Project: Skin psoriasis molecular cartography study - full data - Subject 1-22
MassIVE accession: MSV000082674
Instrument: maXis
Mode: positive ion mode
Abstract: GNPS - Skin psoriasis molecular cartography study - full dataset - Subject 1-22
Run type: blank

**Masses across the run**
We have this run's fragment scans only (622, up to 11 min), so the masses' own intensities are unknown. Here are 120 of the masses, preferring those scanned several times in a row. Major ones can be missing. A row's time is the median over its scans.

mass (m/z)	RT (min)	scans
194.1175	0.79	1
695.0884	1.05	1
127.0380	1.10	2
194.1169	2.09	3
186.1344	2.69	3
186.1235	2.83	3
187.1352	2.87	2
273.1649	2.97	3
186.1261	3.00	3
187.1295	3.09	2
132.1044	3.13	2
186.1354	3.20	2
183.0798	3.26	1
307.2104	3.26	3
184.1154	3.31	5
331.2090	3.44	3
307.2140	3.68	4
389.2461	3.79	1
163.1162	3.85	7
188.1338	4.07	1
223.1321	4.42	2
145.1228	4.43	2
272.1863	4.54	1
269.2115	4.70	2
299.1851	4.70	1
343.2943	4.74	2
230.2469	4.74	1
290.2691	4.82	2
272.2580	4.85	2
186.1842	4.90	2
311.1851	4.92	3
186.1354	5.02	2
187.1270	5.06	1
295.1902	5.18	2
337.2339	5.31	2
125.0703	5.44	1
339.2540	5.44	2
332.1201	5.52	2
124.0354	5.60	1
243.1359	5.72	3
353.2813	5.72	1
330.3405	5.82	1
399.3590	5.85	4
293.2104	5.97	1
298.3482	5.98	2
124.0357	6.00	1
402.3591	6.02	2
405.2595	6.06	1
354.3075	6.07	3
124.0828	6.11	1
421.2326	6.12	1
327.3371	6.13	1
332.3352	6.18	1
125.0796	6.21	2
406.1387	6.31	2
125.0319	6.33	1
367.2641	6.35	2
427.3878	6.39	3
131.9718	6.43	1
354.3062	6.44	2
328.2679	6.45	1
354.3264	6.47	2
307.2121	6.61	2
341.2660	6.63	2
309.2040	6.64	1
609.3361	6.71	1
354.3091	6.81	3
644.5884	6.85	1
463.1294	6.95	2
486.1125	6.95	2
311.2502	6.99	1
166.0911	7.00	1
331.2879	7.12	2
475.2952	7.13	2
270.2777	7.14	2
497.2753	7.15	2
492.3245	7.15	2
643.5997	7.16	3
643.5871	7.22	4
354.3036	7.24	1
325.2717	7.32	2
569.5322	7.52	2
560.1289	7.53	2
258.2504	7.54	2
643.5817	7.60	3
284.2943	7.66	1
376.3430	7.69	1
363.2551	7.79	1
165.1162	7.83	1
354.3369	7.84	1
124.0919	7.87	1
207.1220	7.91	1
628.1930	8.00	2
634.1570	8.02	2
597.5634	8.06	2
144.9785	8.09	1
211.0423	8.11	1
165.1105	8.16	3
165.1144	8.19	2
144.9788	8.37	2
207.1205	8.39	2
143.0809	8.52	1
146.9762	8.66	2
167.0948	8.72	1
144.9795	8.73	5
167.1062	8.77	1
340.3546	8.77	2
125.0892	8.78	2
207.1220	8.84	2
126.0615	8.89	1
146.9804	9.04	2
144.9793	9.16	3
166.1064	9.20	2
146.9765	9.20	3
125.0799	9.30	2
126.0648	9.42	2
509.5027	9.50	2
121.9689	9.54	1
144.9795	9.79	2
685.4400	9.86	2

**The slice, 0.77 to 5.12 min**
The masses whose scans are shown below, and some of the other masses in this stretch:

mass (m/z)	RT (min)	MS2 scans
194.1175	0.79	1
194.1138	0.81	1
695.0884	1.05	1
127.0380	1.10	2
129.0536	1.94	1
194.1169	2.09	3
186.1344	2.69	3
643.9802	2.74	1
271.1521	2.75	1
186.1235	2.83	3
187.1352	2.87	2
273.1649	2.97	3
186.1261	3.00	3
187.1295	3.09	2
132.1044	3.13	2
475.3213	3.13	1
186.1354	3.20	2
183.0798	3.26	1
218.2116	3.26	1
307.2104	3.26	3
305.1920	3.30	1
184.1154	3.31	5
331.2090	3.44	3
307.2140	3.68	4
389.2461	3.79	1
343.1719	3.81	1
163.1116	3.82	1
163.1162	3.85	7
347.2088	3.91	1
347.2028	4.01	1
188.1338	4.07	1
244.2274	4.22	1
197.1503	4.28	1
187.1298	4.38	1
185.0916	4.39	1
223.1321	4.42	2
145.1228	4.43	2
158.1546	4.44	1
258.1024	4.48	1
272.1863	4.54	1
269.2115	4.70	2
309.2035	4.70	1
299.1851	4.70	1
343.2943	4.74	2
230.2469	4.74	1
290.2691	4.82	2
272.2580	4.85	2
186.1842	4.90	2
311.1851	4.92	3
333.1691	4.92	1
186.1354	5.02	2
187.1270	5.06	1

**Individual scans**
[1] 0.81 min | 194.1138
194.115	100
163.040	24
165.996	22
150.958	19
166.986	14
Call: Tentative composition C6H16N3O4+. This ion alone may not settle the call.

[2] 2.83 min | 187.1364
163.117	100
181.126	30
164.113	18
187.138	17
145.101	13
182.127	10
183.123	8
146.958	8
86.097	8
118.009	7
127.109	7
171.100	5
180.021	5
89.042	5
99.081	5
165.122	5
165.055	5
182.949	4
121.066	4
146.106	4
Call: Small ions: 145.101 C11H13+.

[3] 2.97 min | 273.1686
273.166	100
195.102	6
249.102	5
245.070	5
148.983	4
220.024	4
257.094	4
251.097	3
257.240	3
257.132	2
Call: Tentative composition C12H26NaO5+. This ion alone may not settle the call.

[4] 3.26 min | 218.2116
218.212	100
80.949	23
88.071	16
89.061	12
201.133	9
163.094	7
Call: Tentative composition C12H28NO2+.

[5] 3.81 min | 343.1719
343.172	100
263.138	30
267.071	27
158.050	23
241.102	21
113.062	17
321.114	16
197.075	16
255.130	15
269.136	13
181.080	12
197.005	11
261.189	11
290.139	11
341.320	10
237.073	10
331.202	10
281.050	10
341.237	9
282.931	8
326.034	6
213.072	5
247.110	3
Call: Tentative composition C15H28NaO7+. This ion alone may not settle the call. Much of the strong signal is not assigned to this ion.

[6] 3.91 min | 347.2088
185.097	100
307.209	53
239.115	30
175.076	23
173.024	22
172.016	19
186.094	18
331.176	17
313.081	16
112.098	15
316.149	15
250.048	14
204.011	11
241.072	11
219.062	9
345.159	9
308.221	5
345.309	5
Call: Tentative composition C21H28N2NaO+. This ion alone may not settle the call.
Assigned peaks:
  m/z 185.097 C13H13O+
  m/z 239.115 C13H16N2NaO+
  m/z 331.176 C20H24N2NaO+

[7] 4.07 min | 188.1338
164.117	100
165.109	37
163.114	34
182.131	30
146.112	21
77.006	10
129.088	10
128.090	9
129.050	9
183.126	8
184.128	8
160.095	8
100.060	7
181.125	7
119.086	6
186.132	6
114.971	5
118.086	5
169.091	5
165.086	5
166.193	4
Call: Unknown.

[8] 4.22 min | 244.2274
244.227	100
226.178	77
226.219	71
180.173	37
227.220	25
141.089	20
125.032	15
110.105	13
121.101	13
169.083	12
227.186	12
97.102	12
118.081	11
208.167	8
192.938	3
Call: Tentative composition C14H30NO2+.

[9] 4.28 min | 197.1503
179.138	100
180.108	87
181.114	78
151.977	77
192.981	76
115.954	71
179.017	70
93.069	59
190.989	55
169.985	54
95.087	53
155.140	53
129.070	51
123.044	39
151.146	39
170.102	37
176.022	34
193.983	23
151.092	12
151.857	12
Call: Precursor loses C2H2O to 155.140, CH2O2 to 151.146.

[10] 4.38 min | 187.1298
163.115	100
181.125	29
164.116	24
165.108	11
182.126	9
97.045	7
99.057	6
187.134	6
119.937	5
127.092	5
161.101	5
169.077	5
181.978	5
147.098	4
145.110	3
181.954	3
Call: Tentative composition C11H17F2+. Possibly formed in the source. Much of the strong signal is not assigned to this ion.

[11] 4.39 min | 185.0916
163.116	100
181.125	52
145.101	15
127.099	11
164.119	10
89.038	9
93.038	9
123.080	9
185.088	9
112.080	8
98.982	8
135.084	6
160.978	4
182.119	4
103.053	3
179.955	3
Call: Small ions: 89.038 C7H5+.

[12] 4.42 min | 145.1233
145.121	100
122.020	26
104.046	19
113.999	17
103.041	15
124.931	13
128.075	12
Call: Tentative composition C8H17O2+. A better scan would help confirm this.

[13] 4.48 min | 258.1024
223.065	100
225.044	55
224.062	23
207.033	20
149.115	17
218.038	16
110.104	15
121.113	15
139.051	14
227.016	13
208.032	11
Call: Likely siloxane background ion.

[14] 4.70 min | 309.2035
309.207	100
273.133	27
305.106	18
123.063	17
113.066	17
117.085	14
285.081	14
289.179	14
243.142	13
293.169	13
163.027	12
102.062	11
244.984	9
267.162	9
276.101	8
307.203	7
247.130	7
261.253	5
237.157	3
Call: Tentative composition C18H29O4+. A better scan would help confirm this. Much of the strong signal is not assigned to this ion.

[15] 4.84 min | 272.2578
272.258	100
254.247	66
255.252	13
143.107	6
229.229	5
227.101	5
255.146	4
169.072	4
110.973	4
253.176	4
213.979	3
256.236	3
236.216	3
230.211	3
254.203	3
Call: Likely formula C16H33NO2 ([M+H]+, ion C16H34NO2+).
Assigned peaks:
  m/z 143.107 C8H15O2+
  m/z 230.211 C13H28NO2+
  m/z 254.247 C16H32NO+
  m/z 272.258 precursor
Ranked candidates for C16H33NO2 [M+H]+:
  3-dehydrohexadecasphinganine, CCCCCCCCCCCCCC(=O)C(N)CO 0.14
  not listed 0.86

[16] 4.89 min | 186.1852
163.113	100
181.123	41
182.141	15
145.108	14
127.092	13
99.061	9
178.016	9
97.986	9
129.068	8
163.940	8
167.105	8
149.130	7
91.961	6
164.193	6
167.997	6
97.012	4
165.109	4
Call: Tentative composition C11H24NO+. Much of the strong signal is not assigned to this ion.

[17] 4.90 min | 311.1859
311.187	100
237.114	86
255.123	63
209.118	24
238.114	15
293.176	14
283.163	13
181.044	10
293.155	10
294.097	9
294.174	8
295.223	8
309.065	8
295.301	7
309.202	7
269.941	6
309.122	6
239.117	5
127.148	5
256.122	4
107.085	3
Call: Tentative composition C17H27O5+. A better scan would help confirm this.
Assigned peaks:
  m/z 127.148 C9H19+
  m/z 209.118 C12H17O3+
  m/z 237.114 C13H17O4+
  m/z 255.123 C13H19O5+
  m/z 293.176 C17H25O4+
  m/z 311.187 precursor

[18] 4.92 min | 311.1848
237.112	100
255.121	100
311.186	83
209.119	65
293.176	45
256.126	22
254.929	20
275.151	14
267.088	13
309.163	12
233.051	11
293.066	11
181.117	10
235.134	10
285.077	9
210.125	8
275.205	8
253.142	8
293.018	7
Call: Tentative composition C17H27O5+.
Assigned peaks:
  m/z 235.134 C14H19O3+
  m/z 237.112 C13H17O4+
  m/z 253.142 C14H21O4+
  m/z 255.121 C13H19O5+
  m/z 293.176 C17H25O4+
  m/z 311.186 precursor

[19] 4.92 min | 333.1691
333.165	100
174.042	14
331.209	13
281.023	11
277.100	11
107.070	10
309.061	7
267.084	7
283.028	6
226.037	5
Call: Tentative composition C17H26NaO5+. This ion alone may not settle the call.

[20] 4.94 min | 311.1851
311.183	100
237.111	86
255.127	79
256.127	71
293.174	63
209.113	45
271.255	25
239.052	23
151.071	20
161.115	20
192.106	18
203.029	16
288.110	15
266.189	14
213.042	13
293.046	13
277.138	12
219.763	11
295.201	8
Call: Tentative composition C17H27O5+. Much of the strong signal is not assigned to this ion.

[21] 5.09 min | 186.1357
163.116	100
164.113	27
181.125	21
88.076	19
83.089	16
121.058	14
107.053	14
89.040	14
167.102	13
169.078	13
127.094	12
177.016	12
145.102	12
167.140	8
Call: No confident match or formula.

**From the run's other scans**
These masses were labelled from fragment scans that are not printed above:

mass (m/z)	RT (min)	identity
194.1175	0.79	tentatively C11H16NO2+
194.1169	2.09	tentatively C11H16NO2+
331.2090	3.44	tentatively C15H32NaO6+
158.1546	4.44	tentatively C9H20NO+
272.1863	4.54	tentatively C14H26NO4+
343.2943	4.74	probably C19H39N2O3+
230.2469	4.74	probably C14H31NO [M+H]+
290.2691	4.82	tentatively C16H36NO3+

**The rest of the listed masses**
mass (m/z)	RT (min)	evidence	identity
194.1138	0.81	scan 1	tentatively C6H16N3O4+
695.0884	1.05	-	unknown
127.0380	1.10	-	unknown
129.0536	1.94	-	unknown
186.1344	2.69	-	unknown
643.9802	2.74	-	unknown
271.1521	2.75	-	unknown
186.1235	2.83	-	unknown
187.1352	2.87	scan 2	unknown
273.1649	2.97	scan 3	tentatively C12H26NaO5+
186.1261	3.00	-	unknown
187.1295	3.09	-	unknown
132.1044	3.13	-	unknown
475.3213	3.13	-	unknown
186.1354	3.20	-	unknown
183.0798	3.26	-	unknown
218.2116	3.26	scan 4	tentatively C12H28NO2+
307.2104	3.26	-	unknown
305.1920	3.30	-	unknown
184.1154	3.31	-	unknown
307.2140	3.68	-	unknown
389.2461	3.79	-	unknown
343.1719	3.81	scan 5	tentatively C15H28NaO7+ (the spectrum may be mixed)
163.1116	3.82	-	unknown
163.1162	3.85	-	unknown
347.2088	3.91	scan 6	tentatively C21H28N2NaO+
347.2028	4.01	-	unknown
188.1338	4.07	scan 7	unknown
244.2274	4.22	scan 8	tentatively C14H30NO2+
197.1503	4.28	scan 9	unknown
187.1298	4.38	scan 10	tentatively C11H17F2+ (the spectrum may be mixed)
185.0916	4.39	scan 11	unknown
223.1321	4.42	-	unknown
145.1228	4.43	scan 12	tentatively C8H17O2+
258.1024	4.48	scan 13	probably a siloxane background ion
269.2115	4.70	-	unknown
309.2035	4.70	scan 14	tentatively C18H29O4+ (the spectrum may be mixed)
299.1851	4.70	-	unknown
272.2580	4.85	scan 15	probably C16H33NO2 [M+H]+
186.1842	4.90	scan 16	tentatively C11H24NO+ (the spectrum may be mixed)
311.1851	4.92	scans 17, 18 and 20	tentatively C17H27O5+
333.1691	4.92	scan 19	tentatively C17H26NaO5+
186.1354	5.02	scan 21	unknown
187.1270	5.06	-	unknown